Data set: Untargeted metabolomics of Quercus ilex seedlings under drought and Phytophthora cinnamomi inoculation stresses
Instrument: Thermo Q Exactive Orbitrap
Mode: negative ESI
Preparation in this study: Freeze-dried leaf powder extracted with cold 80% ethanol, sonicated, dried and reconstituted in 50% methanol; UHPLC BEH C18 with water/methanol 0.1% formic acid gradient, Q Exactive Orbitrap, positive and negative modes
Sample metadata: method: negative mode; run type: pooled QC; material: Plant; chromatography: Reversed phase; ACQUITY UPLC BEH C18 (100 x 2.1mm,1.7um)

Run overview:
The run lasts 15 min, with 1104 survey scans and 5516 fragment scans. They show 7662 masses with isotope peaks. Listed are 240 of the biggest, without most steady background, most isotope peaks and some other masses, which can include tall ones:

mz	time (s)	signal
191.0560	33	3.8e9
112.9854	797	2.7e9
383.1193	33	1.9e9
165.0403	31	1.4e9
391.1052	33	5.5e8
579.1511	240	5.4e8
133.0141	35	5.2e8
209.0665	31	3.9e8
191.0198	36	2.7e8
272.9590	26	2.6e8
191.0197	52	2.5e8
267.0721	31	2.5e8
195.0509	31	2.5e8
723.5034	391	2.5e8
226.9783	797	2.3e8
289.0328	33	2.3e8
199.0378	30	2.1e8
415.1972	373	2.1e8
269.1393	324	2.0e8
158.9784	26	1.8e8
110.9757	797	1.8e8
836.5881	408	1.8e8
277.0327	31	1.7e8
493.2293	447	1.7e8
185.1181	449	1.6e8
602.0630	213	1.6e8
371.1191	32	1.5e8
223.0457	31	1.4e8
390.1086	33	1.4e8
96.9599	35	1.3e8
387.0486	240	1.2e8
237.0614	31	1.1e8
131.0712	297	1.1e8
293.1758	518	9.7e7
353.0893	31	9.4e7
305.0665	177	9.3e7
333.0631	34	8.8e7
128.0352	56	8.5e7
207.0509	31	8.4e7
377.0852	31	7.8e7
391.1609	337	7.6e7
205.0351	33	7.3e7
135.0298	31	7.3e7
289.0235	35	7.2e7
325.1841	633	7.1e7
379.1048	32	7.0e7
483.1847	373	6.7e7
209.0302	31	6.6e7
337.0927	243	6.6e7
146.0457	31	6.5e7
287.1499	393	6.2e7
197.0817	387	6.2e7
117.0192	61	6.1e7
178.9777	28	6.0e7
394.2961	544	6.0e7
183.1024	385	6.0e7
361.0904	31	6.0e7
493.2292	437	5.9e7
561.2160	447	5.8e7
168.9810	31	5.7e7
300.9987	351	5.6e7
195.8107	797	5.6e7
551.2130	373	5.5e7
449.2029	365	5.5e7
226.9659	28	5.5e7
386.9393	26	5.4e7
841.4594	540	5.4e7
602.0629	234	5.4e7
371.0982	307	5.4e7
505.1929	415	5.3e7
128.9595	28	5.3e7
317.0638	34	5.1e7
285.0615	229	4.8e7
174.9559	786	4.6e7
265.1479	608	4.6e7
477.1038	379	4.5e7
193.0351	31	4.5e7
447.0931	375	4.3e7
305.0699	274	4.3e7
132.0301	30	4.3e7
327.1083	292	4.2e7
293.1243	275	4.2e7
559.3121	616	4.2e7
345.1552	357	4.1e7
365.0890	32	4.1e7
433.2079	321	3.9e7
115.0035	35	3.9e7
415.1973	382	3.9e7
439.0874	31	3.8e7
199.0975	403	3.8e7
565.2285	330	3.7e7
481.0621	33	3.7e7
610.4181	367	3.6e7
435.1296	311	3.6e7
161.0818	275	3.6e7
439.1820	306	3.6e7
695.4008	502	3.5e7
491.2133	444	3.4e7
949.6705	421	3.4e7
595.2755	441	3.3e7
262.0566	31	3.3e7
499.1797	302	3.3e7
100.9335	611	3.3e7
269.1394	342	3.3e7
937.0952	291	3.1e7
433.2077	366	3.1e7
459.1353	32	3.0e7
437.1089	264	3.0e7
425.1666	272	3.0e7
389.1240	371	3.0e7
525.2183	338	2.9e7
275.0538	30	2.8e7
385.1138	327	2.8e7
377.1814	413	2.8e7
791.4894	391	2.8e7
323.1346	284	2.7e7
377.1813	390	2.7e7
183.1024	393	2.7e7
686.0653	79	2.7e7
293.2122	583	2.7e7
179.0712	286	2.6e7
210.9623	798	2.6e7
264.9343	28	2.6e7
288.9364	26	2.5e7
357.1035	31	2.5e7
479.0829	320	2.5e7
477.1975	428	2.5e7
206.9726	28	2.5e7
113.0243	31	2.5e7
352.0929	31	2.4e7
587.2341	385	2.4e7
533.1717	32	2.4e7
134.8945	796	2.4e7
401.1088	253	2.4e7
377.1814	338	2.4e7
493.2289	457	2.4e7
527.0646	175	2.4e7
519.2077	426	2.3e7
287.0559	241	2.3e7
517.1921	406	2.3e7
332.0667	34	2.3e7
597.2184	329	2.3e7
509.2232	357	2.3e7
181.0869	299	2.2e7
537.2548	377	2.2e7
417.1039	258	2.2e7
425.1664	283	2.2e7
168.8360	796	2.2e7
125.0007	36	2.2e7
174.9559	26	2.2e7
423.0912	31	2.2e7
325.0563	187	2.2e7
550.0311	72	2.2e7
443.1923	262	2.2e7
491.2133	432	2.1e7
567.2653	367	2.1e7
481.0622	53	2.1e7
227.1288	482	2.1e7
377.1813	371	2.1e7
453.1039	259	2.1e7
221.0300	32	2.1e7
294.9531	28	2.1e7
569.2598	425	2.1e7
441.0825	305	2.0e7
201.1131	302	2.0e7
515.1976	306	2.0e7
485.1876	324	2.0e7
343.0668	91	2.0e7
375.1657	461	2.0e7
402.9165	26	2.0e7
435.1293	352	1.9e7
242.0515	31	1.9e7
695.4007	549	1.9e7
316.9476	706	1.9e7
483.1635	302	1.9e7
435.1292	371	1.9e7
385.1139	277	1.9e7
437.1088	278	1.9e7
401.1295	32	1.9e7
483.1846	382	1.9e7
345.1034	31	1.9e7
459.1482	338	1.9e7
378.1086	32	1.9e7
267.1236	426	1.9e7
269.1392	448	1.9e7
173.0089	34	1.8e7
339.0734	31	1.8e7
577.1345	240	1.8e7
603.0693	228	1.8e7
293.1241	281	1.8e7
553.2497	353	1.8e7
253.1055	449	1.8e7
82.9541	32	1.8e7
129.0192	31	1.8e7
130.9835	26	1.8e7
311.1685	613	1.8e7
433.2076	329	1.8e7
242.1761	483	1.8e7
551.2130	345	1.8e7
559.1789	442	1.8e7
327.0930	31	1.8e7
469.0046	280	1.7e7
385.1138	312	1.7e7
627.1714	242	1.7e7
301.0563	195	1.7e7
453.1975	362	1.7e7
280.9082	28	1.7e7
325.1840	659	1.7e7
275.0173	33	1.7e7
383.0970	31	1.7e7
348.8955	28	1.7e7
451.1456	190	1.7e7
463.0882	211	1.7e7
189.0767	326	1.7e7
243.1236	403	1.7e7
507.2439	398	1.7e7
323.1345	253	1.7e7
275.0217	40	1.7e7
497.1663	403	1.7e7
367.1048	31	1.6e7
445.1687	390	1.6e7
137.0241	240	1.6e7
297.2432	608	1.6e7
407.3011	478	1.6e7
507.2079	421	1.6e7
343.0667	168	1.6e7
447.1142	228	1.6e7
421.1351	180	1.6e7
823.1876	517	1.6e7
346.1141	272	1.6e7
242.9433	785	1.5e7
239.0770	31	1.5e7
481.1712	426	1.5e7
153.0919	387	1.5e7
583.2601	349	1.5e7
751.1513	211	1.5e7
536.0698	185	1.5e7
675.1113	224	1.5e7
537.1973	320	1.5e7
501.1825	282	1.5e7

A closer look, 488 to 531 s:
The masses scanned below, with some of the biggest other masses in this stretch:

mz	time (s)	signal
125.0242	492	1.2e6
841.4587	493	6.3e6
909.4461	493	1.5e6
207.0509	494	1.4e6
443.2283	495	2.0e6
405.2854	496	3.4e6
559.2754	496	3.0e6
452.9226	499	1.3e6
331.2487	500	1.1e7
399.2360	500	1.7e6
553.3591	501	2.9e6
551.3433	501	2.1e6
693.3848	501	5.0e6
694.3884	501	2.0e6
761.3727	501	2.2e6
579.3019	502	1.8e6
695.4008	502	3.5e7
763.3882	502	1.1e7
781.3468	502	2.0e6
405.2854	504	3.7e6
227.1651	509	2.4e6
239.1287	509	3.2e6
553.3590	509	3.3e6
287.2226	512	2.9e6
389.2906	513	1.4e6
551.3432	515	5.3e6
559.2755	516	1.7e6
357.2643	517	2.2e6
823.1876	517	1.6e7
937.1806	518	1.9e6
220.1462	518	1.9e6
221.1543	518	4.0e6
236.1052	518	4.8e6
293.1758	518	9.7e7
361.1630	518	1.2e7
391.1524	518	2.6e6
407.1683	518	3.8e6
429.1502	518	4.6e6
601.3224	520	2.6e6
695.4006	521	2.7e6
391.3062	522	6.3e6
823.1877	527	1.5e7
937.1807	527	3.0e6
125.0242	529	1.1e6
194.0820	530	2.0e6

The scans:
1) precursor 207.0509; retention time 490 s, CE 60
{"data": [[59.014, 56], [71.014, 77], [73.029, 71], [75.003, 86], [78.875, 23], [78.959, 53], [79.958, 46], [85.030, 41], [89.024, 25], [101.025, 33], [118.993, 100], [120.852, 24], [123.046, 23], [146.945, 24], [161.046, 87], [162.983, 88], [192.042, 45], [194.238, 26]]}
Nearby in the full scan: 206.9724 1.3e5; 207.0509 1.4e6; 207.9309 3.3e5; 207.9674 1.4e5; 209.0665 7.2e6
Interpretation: The ion is C7H11O7-. Some main peaks are unassigned, so the spectrum may be mixed.

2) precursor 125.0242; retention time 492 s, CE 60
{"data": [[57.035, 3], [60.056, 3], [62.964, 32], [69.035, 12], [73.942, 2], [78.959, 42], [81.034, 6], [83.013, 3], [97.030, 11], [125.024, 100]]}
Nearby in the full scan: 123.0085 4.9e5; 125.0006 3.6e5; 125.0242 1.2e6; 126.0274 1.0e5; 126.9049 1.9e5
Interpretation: The ion is C6H5O3-.

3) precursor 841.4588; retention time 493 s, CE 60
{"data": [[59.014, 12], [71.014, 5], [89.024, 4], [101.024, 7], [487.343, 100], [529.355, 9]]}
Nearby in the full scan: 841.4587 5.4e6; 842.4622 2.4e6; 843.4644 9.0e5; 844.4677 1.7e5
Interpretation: [M+HCOO]- of C42H68O14; a weak lead is CC1OC(OC2C(OC(=O)C34CCC(C)(C)CC3C3=CCC5C6(C)CC(O)C(O)C(C)(CO)C6CCC5(C)C3(C)CC4)OC(CO)C(O)C2O)C(O)C(O)C1O or something close to it. Estimated probability 0.52. Likely class: Prenol lipids.
Fragment ions:
59.014 C2H3O2-
71.014 C3H3O2-
89.024 C3H5O3-
101.024 C4H5O3-
487.343 C30H47O5-
529.355 C32H49O6-

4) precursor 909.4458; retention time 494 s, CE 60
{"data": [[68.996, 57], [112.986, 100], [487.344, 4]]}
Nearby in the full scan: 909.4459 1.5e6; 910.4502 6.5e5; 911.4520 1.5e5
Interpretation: Appears at about the same time as scan 3, and together they fit one molecule, C42H68O14, as [M+HCOO]- there and [M+HCOO+HCOONa]- here. That would make the ion C44H70NaO18-.
Fragment ions:
68.996 CH2NaO2-
112.986 C2H2NaO4-

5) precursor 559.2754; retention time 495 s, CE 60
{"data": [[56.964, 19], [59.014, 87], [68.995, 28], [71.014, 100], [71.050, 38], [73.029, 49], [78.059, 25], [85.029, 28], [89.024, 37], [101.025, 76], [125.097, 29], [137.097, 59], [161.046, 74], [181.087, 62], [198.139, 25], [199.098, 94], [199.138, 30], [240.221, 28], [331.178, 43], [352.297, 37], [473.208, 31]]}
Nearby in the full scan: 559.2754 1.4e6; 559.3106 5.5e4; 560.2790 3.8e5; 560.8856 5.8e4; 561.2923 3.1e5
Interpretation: The ion is C27H43O12-. Estimated probability 1.00.
Fragment ions:
59.014 C2H3O2-
71.014 C3H3O2-
71.050 C4H7O-
73.029 C3H5O2-
85.029 C4H5O2-
89.024 C3H5O3-
101.025 C4H5O3-
125.097 C8H13O-
137.097 C9H13O-
161.046 C6H9O5-
181.087 C10H13O3-
199.098 C10H15O4-

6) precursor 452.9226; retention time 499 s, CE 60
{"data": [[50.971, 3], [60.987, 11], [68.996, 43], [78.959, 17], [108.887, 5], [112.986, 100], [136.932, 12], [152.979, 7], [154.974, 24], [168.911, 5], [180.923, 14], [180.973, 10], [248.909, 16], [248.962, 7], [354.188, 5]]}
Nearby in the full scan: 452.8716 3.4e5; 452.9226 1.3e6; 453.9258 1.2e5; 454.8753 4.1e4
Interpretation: Reads as inorganic or metal-containing ion. Estimated probability 0.80.

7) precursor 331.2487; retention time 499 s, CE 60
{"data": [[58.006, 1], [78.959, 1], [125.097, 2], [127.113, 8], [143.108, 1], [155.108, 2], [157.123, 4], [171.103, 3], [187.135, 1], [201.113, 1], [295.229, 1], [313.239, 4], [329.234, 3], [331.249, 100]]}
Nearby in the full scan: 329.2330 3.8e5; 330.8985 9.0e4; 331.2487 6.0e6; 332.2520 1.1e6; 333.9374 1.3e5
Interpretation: The ion is C18H35O5-. Estimated probability 1.00. Likely class: Fatty Acyls.
Fragment ions:
125.097 C8H13O-
127.113 C8H15O-
143.108 C8H15O2- (loss of C10H20O3)
155.108 C9H15O2- (loss of C9H20O3)
157.123 C9H17O2- (loss of C9H18O3)
171.103 C9H15O3- (loss of C9H20O2)
187.135 C10H19O3- (loss of C8H16O2)
201.113 C10H17O4- (loss of C8H18O)
295.229 C18H31O3- (loss of 2 H2O)
313.239 C18H33O4- (loss of H2O)
331.249 C18H35O5- (precursor)

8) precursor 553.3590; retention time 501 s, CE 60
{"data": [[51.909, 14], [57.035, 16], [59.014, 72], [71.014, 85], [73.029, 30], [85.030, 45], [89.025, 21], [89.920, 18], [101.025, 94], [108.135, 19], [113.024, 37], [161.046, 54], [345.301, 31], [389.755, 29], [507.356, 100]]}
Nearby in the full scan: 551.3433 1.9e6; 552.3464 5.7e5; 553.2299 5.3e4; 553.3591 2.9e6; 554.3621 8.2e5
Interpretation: The ion is C27H53O11-. Estimated probability 1.00.
Fragment ions:
57.035 C3H5O-
59.014 C2H3O2-
71.014 C3H3O2-
73.029 C3H5O2-
85.030 C4H5O2-
89.025 C3H5O3-
101.025 C4H5O3-
113.024 C5H5O3-
161.046 C6H9O5-
345.301 C20H41O4-

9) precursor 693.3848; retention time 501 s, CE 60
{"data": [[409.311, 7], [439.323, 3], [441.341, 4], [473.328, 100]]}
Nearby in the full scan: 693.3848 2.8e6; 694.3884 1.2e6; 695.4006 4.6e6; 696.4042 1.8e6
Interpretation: The ion is C37H57O12-. Estimated probability 0.99. Likely class: Prenol lipids.
Fragment ions:
409.311 C28H41O2-
473.328 C29H45O5-

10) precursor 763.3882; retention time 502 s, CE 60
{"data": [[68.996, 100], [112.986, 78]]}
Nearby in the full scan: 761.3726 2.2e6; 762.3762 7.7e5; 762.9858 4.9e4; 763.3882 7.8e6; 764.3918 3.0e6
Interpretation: The ion is C38H60NaO14-. This ion alone may not settle the call. Estimated probability 0.93.
Fragment ions:
68.996 CH2NaO2-
112.986 C2H2NaO4-

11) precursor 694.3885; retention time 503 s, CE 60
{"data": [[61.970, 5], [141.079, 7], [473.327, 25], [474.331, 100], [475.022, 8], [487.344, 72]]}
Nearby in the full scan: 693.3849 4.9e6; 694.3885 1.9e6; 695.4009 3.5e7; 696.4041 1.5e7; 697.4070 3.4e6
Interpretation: The ion is C37H57O12-. The selected precursor is its M+1 isotope peak.

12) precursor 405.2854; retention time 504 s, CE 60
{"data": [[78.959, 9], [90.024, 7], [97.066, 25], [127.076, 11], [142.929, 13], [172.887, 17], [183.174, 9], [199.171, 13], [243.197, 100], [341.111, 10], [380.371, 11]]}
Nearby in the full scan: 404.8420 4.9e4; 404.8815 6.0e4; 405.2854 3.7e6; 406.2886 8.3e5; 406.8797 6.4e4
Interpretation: The ion is C21H41O7-. A better scan would help confirm this. Estimated probability 0.91.
Fragment ions:
97.066 C6H9O-
127.076 C7H11O2-
199.171 C12H23O2-
243.197 C14H27O3- (loss of C7H14O4)

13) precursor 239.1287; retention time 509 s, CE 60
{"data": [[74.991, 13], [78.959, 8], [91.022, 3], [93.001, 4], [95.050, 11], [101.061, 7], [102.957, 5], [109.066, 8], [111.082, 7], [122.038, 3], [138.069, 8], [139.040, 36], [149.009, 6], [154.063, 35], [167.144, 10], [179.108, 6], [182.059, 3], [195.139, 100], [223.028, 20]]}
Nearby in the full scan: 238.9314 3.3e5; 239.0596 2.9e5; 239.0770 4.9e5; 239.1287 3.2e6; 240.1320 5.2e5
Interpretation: C13H19O4-; most likely C13H20O4 as [M-H]-. No structure assigned. Estimated probability 0.99.
Fragment ions:
95.050 C6H7O- (loss of C7H12O3)
101.061 C5H9O2- (loss of C8H10O2)
109.066 C7H9O- (loss of C6H10O3)
111.082 C7H11O- (loss of C6H8O3)
139.040 C7H7O3- (loss of C6H12O)
154.063 C8H10O3-•
167.144 C11H19O- (loss of C2O3)
179.108 C11H15O2- (loss of C2H4O2)
195.139 C12H19O2- (loss of CO2)

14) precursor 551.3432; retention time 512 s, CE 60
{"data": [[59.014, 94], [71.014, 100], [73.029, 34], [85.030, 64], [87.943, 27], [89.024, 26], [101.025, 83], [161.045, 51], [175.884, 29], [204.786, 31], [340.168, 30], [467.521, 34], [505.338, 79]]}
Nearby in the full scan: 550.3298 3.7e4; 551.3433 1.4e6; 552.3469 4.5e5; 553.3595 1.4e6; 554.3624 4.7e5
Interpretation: The ion is C27H51O11-. Estimated probability 1.00.
Fragment ions:
59.014 C2H3O2-
71.014 C3H3O2-
73.029 C3H5O2-
85.030 C4H5O2-
89.024 C3H5O3-
101.025 C4H5O3-
161.045 C6H9O5-
505.338 C26H49O9- (loss of CH2O2)

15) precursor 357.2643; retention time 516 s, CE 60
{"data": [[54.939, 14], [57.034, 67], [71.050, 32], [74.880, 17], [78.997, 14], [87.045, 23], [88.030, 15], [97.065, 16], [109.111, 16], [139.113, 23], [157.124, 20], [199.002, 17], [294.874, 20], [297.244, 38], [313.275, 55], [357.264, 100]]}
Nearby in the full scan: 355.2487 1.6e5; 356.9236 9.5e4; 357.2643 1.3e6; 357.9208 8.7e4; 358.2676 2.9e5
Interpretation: The ion is C20H37O5-. Estimated probability 0.94.
Fragment ions:
57.034 C3H5O-
71.050 C4H7O-
87.045 C4H7O2-
97.065 C6H9O-
139.113 C9H15O-
157.124 C9H17O2-
297.244 C18H33O3- (loss of C2H4O2)
313.275 C19H37O3- (loss of CO2)
357.264 C20H37O5- (precursor)

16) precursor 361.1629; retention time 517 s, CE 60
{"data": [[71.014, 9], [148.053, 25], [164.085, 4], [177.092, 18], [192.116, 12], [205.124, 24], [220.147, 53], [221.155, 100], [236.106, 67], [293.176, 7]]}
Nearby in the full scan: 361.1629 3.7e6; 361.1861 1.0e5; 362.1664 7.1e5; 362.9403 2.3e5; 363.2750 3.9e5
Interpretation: Tentatively CC(C)(C)C1=CC(O)(CCC(=O)O)C=C(C(C)(C)C)C1=O (C17H26O4, [M-H+HCOONa]-). This ion alone may not settle the call. Estimated probability 0.64.
Fragment ions:
71.014 C3H3O2-
148.053 C9H8O2-•
177.092 C11H13O2- (loss of C7H13NaO4)
192.116 C12H16O2-•
205.124 C13H17O2- (loss of C5H9NaO4)
220.147 C14H20O2-•
221.155 C14H21O2- (loss of C4H5NaO4)
236.106 C13H16O4-•
293.176 C17H25O4- (loss of CHNaO2)

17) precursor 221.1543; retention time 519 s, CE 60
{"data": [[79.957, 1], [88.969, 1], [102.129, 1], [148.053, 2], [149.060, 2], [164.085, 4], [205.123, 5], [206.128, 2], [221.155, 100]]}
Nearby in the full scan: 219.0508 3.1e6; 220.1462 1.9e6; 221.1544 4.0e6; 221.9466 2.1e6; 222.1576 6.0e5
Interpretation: Comes out with scan 16, which has this ion among its fragments, so it may be a piece formed before the scan. Without that clue: The ion is C14H21O2-. Estimated probability 1.00. Likely class: Benzene and substituted derivatives. Possibly formed in the source.
Fragment ions:
149.060 C9H9O2- (loss of C5H12)
164.085 C10H12O2-•
205.123 C13H17O2- (loss of CH4)
221.155 C14H21O2- (precursor)

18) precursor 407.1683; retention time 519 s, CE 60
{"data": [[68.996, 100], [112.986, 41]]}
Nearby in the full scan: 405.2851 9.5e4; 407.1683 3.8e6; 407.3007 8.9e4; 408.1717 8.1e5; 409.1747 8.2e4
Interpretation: Appears at about the same time as scan 16, and the two masses fit one molecule, C17H26O4, as [M-H+HCOONa]- there and [M+CF3COO]- here. So this ion is probably C19H26F3O6-.
Fragment ions:
68.996 CF3-
112.986 C2F3O2-

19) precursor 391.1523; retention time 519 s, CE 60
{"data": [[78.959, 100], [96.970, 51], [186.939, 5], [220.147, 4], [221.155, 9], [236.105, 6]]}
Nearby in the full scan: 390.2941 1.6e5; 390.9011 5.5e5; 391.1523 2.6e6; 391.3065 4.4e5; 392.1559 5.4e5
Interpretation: C17H28O8P- fits the precursor's mass; [M-H]- of C17H29O8P. Structure not assigned.
Fragment ions:
78.959 O3P-
96.970 H2O4P-
221.155 C14H21O2- (loss of C3H7O6P)

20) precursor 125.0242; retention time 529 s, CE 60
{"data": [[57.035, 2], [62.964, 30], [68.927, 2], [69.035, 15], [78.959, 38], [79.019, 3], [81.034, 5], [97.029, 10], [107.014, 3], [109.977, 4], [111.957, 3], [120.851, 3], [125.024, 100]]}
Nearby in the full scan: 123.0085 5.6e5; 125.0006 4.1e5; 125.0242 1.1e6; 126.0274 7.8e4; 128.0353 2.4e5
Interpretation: The ion is C6H5O3-.

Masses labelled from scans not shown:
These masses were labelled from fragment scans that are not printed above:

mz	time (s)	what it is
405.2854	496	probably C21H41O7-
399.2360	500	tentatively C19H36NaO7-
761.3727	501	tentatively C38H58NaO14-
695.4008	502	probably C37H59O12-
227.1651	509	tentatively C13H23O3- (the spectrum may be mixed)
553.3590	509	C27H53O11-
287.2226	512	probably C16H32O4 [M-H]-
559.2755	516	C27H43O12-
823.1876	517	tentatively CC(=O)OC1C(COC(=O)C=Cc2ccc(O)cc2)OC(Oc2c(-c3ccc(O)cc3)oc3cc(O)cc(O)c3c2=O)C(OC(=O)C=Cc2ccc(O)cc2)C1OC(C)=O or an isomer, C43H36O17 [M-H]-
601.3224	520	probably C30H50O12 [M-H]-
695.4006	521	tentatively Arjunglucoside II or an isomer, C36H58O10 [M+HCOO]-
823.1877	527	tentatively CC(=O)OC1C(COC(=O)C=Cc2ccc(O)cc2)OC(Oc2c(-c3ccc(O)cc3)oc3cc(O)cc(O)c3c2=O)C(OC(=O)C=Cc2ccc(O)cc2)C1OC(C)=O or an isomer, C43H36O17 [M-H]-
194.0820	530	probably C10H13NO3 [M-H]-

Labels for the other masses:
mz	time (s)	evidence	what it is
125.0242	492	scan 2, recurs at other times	probably C6H5O3- (perhaps background, or a peak's tail)
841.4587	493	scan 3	tentatively CC1OC(OC2C(OC(=O)C34CCC(C)(C)CC3C3=CCC5C6(C)CC(O)C(O)C(C)(CO)C6CCC5(C)C3(C)CC4)OC(CO)C(O)C2O)C(O)C(O)C1O or an isomer, C42H68O14 [M+HCOO]-
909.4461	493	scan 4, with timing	probably [M+HCOO+HCOONa]- of the molecule that gives 841.4587 (C42H68O14)
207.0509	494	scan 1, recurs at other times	probably C7H11O7- (the spectrum may be mixed) (perhaps background, or a peak's tail)
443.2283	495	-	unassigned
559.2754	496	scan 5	C27H43O12-
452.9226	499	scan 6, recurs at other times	probably an inorganic or metal-containing ion (perhaps background, or a peak's tail)
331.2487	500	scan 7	C18H35O5-
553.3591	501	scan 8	C27H53O11-
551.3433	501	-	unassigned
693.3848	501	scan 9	C37H57O12-
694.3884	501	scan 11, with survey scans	probably an isotope peak of 693.3848
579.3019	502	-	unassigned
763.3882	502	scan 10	probably C38H60NaO14-
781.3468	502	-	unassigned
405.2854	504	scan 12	probably C21H41O7-
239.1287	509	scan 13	probably C13H20O4 [M-H]-
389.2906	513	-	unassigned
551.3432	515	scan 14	C27H51O11-
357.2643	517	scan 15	C20H37O5-
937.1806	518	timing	probably [M+CF3COO]- of the molecule that gives 823.1876 (C43H36O17)
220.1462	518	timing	probably an in-source fragment of the molecule that gives 361.1630 (tentatively CC(C)(C)C1=CC(O)(CCC(=O)O)C=C(C(C)(C)C)C1=O), usually a lab contaminant
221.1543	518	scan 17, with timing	C14H21O2-, probably an in-source fragment of the molecule that gives 361.1630 (tentatively CC(C)(C)C1=CC(O)(CCC(=O)O)C=C(C(C)(C)C)C1=O), usually a lab contaminant
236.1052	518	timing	probably an in-source fragment of the molecule that gives 361.1630 (tentatively CC(C)(C)C1=CC(O)(CCC(=O)O)C=C(C(C)(C)C)C1=O), usually a lab contaminant
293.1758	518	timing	probably [M-H]- of the molecule that gives 361.1630 (tentatively CC(C)(C)C1=CC(O)(CCC(=O)O)C=C(C(C)(C)C)C1=O), usually a lab contaminant
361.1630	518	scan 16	tentatively CC(C)(C)C1=CC(O)(CCC(=O)O)C=C(C(C)(C)C)C1=O, C17H26O4 [M-H+HCOONa]-, usually a lab contaminant
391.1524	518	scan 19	probably C17H29O8P [M-H]-
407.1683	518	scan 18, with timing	probably [M+CF3COO]- of the molecule that gives 361.1630 (tentatively CC(C)(C)C1=CC(O)(CCC(=O)O)C=C(C(C)(C)C)C1=O), usually a lab contaminant
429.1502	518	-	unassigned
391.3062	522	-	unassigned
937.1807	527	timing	probably [M+CF3COO]- of the molecule that gives 823.1877 (C43H36O17)
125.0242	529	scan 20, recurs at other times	probably C6H5O3- (perhaps background, or a peak's tail)

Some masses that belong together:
- At 493 s, 2 masses probably come from one molecule, tentatively CC1OC(OC2C(OC(=O)C34CCC(C)(C)CC3C3=CCC5C6(C)CC(O)C(O)C(C)(CO)C6CCC5(C)C3(C)CC4)OC(CO)C(O)C2O)C(O)C(O)C1O or an isomer (C42H68O14): 841.4587 [M+HCOO]- and 909.4461 [M+HCOO+HCOONa]-.
- At 517 s, 2 masses probably come from one molecule, tentatively CC(=O)OC1C(COC(=O)C=Cc2ccc(O)cc2)OC(Oc2c(-c3ccc(O)cc3)oc3cc(O)cc(O)c3c2=O)C(OC(=O)C=Cc2ccc(O)cc2)C1OC(C)=O or an isomer (C43H36O17): 823.1876 [M-H]- and 937.1806 [M+CF3COO]-.
- At 518 s, 6 masses probably come from one molecule, tentatively CC(C)(C)C1=CC(O)(CCC(=O)O)C=C(C(C)(C)C)C1=O (C17H26O4), usually a lab contaminant: 361.1630 [M-H+HCOONa]-, 293.1758 [M-H]-, 407.1683 [M+CF3COO]-, 220.1462 fragment, 221.1543 fragment and 236.1052 fragment.
- At 527 s, 2 masses probably come from one molecule, tentatively CC(=O)OC1C(COC(=O)C=Cc2ccc(O)cc2)OC(Oc2c(-c3ccc(O)cc3)oc3cc(O)cc(O)c3c2=O)C(OC(=O)C=Cc2ccc(O)cc2)C1OC(C)=O or an isomer (C43H36O17): 823.1877 [M-H]- and 937.1807 [M+CF3COO]-.